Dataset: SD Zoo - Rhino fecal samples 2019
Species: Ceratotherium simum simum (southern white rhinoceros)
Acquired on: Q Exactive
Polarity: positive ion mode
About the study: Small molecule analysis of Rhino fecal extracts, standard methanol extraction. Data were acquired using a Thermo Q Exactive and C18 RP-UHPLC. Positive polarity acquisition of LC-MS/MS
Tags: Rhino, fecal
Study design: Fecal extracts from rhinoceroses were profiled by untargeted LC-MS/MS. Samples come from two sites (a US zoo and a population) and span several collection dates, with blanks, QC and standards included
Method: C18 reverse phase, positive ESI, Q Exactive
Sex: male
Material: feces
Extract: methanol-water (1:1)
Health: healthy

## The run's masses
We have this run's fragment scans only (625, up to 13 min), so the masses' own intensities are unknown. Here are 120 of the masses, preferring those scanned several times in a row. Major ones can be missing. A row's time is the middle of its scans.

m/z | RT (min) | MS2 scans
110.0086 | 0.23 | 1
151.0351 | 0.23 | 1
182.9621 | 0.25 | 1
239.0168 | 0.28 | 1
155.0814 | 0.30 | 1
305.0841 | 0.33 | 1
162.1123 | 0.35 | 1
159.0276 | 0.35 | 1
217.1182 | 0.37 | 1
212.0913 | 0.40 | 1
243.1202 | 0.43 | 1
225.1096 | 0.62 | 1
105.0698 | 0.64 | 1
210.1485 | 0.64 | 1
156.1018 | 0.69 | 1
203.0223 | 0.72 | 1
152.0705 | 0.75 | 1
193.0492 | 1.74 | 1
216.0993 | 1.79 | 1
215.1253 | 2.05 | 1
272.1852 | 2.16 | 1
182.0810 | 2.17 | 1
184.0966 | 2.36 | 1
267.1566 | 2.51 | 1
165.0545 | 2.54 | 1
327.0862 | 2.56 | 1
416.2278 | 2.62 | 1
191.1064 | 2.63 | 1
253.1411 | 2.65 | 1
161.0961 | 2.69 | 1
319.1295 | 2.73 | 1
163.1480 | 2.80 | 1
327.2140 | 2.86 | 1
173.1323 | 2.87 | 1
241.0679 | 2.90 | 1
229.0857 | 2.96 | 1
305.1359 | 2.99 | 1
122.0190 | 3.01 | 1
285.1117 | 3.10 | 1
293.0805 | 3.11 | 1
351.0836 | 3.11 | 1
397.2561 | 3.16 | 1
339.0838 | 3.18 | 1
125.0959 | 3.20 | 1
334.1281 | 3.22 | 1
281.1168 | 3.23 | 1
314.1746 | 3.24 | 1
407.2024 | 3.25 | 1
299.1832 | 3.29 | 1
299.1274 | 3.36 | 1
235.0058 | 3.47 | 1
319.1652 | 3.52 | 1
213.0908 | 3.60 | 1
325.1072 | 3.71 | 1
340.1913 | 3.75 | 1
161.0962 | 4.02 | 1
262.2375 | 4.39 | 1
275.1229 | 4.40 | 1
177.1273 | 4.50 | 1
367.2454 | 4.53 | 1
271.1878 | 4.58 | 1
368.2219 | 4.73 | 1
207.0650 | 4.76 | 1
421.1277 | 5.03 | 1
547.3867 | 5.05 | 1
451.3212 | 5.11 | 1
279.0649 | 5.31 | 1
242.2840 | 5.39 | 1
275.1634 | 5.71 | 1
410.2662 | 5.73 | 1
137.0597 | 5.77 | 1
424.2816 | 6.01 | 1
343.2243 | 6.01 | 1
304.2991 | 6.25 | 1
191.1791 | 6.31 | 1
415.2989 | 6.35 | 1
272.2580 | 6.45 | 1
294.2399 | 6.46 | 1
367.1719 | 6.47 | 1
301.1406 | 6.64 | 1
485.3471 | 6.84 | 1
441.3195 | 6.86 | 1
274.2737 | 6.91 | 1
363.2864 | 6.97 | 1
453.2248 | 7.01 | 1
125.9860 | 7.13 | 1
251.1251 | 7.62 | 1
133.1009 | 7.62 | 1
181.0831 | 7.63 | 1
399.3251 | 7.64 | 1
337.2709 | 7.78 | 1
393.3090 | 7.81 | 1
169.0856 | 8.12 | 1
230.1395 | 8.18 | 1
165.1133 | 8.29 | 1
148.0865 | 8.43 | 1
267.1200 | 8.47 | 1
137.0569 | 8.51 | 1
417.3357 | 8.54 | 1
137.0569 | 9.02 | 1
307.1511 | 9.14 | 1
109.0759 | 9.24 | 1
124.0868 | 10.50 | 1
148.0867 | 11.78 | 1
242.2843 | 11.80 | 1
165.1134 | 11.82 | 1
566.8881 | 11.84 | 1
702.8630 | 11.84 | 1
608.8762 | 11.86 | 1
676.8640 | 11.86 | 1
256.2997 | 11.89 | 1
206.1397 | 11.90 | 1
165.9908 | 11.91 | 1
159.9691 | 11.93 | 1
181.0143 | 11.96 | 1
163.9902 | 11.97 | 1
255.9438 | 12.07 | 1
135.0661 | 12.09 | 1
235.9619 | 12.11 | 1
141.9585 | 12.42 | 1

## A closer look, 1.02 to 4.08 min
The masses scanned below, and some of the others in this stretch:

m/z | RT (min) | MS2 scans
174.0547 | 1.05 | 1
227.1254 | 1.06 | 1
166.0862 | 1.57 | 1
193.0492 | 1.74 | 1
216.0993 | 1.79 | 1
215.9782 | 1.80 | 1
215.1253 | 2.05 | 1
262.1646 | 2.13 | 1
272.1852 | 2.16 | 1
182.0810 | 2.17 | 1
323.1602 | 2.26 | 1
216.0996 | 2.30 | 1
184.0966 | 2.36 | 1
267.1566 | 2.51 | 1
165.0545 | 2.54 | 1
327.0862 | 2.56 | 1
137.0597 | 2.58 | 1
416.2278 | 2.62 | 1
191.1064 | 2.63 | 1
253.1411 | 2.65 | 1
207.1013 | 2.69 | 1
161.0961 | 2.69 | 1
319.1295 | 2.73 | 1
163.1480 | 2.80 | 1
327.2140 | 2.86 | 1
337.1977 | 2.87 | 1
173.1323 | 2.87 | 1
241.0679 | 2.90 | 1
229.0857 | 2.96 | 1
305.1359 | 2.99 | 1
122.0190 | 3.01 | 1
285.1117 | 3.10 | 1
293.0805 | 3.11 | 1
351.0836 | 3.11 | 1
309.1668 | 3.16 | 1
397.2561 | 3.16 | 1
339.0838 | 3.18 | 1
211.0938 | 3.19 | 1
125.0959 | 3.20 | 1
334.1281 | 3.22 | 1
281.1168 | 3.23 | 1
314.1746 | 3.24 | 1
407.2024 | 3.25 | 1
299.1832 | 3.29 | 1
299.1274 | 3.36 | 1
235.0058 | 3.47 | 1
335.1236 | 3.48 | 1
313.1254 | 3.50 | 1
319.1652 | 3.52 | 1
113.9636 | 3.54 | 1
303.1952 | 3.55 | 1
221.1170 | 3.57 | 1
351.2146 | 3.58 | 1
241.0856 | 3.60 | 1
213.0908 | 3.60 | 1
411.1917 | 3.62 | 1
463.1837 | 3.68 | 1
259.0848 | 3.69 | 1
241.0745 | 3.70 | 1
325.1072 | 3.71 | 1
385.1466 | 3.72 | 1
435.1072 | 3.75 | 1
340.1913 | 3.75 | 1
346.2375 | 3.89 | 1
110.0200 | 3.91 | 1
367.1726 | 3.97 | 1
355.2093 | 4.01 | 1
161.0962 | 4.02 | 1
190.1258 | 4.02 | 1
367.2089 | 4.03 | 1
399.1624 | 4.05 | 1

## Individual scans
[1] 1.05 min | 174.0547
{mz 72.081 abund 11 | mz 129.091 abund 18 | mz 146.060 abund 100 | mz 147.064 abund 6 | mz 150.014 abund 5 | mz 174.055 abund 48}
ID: Ion C10H8NO2+, likely [M+H]+ of C10H7NO2; structure open. Estimated probability 0.95.
Chance of each structure for C10H7NO2 [M+H]+: 2-quinolinecarboxylic acid, O=C(O)c1ccc2ccccc2n1 0.23 | none of these 0.77

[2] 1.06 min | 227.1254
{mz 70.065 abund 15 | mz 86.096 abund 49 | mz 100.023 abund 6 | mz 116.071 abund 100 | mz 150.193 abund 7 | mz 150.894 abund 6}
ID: By mass alone: 86.096 C5H12N+, 70.065 C4H8N+. Often a marker: 86.096 (leucine or isoleucine immonium), 70.065 (proline immonium); isomers are possible. No confident formula. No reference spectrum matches.

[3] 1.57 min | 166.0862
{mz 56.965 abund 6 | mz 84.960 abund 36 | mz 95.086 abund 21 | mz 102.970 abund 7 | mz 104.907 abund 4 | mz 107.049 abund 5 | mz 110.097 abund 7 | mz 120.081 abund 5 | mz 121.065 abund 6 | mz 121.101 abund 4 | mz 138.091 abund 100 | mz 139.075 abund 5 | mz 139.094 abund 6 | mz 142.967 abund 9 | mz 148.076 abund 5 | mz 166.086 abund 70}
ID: Ion formula C9H12NO2+; adduct and structure open. Estimated probability 0.99.

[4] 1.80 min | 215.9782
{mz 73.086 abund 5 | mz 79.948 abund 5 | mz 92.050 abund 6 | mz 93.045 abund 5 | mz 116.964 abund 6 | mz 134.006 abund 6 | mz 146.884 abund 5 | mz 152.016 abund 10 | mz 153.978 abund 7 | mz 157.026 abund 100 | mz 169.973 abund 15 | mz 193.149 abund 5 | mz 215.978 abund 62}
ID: Precursor loses CH2O2 to 169.973. Tentative composition C7H6NO3S2+.

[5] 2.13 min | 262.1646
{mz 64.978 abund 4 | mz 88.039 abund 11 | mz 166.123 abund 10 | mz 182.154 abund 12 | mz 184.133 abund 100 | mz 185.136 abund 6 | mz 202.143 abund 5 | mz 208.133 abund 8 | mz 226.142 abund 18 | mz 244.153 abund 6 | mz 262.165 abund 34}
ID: Fragment formulas: 184.133 C10H18NO2+, 182.154 C11H20NO+. Ion C12H24NO5+, likely [M+H]+ of C12H23NO5; structure open. Estimated probability 0.97.

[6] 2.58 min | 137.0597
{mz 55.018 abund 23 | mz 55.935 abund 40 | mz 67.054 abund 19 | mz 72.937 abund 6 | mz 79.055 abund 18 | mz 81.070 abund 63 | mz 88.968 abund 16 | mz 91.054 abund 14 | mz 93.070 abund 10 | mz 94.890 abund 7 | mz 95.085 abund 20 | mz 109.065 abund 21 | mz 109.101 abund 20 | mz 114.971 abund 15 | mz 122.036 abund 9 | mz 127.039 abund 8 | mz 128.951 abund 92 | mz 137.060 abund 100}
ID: Precursor loses CO to 109.065, CO2 to 93.070, CH2O2 to 91.054. Fragments: 109.065 C7H9O+, 81.070 C6H9+, 67.054 C5H7+, 55.018 C3H3O+. Ion formula C8H9O2+; adduct and structure open.

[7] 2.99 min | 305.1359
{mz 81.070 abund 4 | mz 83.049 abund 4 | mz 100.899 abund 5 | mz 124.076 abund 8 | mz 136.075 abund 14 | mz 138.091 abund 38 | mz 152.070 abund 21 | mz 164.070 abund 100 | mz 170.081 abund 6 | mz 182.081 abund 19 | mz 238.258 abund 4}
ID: By mass alone: 170.081 C8H12NO3+, 152.070 C8H10NO2+, 138.091 C8H12NO+, 136.075 C8H10NO+, 124.076 C7H10NO+. No confident formula. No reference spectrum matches.

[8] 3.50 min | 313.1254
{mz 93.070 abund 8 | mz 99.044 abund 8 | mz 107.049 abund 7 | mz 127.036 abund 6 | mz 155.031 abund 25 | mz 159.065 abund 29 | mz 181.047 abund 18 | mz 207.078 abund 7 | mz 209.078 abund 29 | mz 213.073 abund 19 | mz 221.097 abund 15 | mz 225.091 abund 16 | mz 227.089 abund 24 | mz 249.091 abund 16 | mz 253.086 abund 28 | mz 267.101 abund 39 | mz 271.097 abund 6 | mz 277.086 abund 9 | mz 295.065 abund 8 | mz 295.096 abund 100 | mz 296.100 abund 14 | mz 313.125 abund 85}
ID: Tentative composition C13H22NaO7+. The call may need more than this one scan.

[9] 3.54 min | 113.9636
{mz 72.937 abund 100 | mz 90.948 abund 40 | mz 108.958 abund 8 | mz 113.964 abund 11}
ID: Probably not a sample metabolite as such: iron adduct ion, FeC2H4NO+. Estimated probability 0.97.

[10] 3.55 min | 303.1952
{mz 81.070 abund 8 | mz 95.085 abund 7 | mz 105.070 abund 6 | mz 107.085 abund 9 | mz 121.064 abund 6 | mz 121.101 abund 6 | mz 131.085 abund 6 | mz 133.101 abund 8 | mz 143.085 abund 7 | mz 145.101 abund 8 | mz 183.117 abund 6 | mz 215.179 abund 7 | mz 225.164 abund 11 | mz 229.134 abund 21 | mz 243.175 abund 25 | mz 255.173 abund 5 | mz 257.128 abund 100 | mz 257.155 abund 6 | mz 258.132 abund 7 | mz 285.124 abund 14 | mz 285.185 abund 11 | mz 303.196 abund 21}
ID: Precursor loses H2O to 285.185, C2H4O2 to 243.175. Tentative composition C19H27O3+. Much of the strong signal is not assigned to this ion.

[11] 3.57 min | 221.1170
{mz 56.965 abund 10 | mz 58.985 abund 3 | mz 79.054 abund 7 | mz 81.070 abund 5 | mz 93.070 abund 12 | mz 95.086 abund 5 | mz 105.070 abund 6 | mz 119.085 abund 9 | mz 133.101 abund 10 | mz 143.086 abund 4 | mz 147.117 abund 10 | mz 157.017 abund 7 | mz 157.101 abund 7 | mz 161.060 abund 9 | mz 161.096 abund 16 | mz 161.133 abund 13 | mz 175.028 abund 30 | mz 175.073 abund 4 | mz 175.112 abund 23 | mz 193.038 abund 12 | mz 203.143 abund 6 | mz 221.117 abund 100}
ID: Precursor loses CH2O2 to 175.112, C2H4O2 to 161.096, CH2O2 + H2O to 157.101, C2H2O3 to 147.117. Peaks explained: 175.112 C12H15O+, 161.096 C11H13O+, 93.070 C7H9+. Ion formula C13H17O3+; adduct and structure open. Estimated probability 0.98.
Chance of each structure for C13H16O3 [M+H]+: CC1=C2CCCC3C(=O)OCC23CCC1=O 0.06 | Wilforonide, CC12CCC3=C(COC3=O)C1CCC(=O)C2 0.04 | none of these 0.90

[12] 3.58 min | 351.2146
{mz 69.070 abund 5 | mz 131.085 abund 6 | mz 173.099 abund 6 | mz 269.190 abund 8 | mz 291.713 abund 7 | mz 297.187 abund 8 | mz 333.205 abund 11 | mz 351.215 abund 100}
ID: Precursor loses H2O to 333.205. Tentative composition C18H32NaO5+. This ion alone may not settle the call.

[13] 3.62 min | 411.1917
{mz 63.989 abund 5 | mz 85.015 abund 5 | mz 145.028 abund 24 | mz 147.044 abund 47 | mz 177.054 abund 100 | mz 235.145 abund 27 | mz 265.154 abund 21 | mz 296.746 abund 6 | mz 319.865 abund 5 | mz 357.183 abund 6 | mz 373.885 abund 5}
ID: [M+H]+ of C23H26N2O5, probably COc1cc(C=CC(=O)NCCCCNC(=O)C=Cc2ccc(O)cc2)ccc1O. Estimated probability 0.71. Class: Cinnamic acids and derivatives.
Chance of each structure for C23H26N2O5 [M+H]+: COc1cc(C=CC(=O)NCCCCNC(=O)C=Cc2ccc(O)cc2)ccc1O 0.71 | Coumaroyl feruloylputrescine, COc1cc(C=CC(=O)N(CCCCN)C(=O)C=Cc2ccc(O)cc2)ccc1O 0.04 | none of these 0.25

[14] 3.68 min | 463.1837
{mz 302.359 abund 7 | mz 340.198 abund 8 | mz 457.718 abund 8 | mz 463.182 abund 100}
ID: Ion formula C24H28N2NaO6+; adduct and structure open. This ion alone may not settle the call.

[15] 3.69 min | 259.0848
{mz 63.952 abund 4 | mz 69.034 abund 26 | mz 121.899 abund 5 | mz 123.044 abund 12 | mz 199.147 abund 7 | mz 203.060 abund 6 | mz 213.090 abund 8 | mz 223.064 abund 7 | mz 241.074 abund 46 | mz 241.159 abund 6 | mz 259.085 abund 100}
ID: Reads as metal adduct ion. A better scan would help confirm this. Estimated probability 0.89.

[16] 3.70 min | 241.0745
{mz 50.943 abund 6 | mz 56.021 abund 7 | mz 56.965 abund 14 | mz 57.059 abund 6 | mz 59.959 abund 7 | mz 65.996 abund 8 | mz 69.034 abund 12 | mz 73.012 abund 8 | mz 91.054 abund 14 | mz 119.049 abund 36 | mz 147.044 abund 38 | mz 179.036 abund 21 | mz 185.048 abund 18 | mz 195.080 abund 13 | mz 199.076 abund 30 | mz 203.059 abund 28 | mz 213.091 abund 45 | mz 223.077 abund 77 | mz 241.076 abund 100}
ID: Probably not a sample metabolite as such: calcium adduct ion, CaC7H20NO3Cl+. Estimated probability 0.51.

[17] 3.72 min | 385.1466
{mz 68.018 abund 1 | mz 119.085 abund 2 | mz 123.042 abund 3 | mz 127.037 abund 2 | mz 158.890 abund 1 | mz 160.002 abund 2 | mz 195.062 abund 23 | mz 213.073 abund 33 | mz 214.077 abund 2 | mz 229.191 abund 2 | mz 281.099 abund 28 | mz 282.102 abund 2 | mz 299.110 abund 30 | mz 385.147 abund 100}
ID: Fragments: 299.110 C12H20NaO7+, 281.099 C12H18NaO6+, 213.073 C8H14NaO5+, 195.062 C8H12NaO4+. [M+Na]+ of C16H26O9, probably CC(O)CC(=O)OC(C)CC(=O)OC(C)CC(=O)OC(C)CC(=O)O. Estimated probability 0.78.
Chance of each structure for C16H26O9 [M+Na]+: CC(O)CC(=O)OC(C)CC(=O)OC(C)CC(=O)OC(C)CC(=O)O 0.78 | none of these 0.22

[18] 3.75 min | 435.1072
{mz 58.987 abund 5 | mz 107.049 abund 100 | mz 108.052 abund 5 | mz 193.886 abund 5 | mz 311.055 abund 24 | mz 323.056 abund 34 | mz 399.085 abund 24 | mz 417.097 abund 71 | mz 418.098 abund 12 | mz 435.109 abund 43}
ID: Precursor loses H2O to 417.097. Ion C24H19O8+, likely [M+H]+ of C24H18O8; structure open. Estimated probability 0.78.

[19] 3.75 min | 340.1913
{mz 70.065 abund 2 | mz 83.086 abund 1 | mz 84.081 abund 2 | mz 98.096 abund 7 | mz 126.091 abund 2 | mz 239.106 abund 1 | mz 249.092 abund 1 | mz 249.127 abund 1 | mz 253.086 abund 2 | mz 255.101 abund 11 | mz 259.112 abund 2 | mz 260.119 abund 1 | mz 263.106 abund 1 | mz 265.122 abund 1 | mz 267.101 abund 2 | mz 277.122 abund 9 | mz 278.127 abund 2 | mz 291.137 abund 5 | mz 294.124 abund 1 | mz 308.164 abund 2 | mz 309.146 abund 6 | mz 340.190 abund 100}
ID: By mass alone: 126.091 C7H12NO+, 98.096 C6H12N+, 84.081 C5H10N+, 83.086 C6H11+, 70.065 C4H8N+. Often a marker: 84.081 (lysine or pipecolate immonium), 70.065 (proline immonium); isomers are possible. Ranked ion formulas (unconfirmed): C21H26NO3+ 0.37. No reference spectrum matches.

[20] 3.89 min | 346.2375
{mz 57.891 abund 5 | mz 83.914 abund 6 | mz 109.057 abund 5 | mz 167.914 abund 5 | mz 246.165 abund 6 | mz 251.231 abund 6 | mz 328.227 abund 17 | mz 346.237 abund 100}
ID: Precursor loses H2O to 328.227. Ion formula C21H32NO3+; adduct and structure open. A better scan would help confirm this.

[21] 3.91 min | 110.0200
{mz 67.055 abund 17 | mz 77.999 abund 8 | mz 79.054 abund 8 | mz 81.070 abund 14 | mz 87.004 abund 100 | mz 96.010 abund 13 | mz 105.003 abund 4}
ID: No confident formula. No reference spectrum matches.

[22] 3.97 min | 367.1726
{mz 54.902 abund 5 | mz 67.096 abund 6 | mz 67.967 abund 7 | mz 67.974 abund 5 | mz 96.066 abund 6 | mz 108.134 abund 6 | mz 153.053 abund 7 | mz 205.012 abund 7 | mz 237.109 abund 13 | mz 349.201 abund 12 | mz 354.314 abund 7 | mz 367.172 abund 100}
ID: Tentative composition C17H28NaO7+. A better scan would help confirm this.

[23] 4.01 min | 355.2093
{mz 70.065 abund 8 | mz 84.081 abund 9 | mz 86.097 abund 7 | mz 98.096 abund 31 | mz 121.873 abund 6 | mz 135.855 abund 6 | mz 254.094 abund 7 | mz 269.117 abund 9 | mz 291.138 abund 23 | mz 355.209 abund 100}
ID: Ion formula C22H28NO3+; adduct and structure open. What was isolated is the M+1 isotope of that ion. Estimated probability 0.94.

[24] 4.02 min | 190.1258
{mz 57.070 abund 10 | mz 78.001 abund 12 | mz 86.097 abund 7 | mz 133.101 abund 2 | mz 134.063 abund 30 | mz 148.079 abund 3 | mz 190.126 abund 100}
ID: Precursor loses C3H6 to 148.079, C4H8 to 134.063. Ion C9H20NOS+, likely [M+H]+ of C9H19NOS; structure open. Estimated probability 0.86.

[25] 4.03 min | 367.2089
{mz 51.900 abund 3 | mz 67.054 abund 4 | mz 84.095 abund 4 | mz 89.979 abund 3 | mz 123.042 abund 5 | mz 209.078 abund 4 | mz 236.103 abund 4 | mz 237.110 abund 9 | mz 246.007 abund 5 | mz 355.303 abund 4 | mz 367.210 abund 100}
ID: Ion formula C18H32NaO6+; adduct and structure open. A better scan would help confirm this.

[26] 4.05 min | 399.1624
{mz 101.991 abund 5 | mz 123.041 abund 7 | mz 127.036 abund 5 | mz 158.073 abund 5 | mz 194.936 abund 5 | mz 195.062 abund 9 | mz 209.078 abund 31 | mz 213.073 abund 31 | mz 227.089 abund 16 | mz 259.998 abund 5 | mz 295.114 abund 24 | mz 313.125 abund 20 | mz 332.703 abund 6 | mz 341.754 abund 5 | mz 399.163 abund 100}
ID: Ion C17H28NaO9+, likely [M+Na]+ of C17H28O9; structure open. Estimated probability 0.97.
Chance of each structure for C17H28O9 [M+Na]+: COC(=O)CC(C)OC(=O)CC(C)OC(=O)CC(C)OC(=O)CC(C)O (in silico) 0.20 | none of these 0.80

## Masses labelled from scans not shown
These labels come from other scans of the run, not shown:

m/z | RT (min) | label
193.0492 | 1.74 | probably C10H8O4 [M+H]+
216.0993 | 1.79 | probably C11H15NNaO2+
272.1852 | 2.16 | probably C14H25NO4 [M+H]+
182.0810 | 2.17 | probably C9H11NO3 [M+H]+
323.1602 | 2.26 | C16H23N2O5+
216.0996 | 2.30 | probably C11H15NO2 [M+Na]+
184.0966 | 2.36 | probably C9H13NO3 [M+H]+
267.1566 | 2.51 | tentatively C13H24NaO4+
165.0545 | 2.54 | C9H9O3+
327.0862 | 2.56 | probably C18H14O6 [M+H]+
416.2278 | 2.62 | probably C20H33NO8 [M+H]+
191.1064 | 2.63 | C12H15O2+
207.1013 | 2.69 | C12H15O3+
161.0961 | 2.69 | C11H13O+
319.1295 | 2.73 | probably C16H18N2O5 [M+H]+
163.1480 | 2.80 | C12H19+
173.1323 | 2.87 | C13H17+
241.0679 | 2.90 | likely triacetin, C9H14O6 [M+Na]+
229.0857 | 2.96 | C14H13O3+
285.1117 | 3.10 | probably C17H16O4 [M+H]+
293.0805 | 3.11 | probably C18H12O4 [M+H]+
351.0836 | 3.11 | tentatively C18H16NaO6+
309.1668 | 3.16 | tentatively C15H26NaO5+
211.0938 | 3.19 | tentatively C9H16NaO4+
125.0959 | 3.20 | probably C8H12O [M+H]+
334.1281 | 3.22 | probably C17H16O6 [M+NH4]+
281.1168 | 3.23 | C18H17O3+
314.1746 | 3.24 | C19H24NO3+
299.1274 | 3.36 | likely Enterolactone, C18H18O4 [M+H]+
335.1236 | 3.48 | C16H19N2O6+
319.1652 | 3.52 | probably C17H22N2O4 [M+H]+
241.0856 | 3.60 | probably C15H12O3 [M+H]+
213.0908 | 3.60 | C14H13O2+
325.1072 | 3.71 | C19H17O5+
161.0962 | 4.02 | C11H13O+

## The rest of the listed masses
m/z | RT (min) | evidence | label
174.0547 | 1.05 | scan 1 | probably C10H7NO2 [M+H]+
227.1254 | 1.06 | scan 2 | not assigned
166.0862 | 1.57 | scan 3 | C9H12NO2+
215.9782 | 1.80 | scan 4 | tentatively C7H6NO3S2+
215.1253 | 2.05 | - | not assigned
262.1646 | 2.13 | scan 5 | probably C12H23NO5 [M+H]+
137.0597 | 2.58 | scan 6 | probably C8H9O2+
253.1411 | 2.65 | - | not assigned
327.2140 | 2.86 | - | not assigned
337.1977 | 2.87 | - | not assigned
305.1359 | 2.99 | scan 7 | not assigned
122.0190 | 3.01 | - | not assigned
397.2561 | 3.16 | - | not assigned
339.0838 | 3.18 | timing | probably [M+Na]+ of the molecule that gives 334.1281 (C17H16O6)
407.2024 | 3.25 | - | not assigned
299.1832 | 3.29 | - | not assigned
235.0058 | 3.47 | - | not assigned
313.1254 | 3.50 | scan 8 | tentatively C13H22NaO7+
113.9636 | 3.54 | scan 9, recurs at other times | probably an iron adduct ion (perhaps background, or a peak's tail)
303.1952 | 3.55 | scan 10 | tentatively C19H27O3+ (the spectrum may be mixed)
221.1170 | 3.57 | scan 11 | C13H17O3+
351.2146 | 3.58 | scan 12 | tentatively C18H32NaO5+
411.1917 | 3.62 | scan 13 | likely COc1cc(C=CC(=O)NCCCCNC(=O)C=Cc2ccc(O)cc2)ccc1O, C23H26N2O5 [M+H]+
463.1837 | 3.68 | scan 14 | probably C24H28N2NaO6+
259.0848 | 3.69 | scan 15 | probably a metal adduct ion
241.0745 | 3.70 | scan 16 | probably a calcium adduct ion
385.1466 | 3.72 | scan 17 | likely CC(O)CC(=O)OC(C)CC(=O)OC(C)CC(=O)OC(C)CC(=O)O, C16H26O9 [M+Na]+
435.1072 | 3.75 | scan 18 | probably C24H18O8 [M+H]+
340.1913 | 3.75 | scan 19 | not assigned
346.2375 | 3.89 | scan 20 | probably C21H32NO3+
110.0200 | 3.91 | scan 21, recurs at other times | not assigned (perhaps background, or a peak's tail)
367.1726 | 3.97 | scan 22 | tentatively C17H28NaO7+
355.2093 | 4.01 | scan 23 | perhaps an isotope peak of C22H28NO3+
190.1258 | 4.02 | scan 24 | probably C9H19NOS [M+H]+
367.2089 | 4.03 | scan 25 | probably C18H32NaO6+
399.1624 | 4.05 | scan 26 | probably C17H28O9 [M+Na]+

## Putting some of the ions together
- At 3.22 min, 2 masses probably come from one molecule, C17H16O6: 334.1281 [M+NH4]+ and 339.0838 [M+Na]+.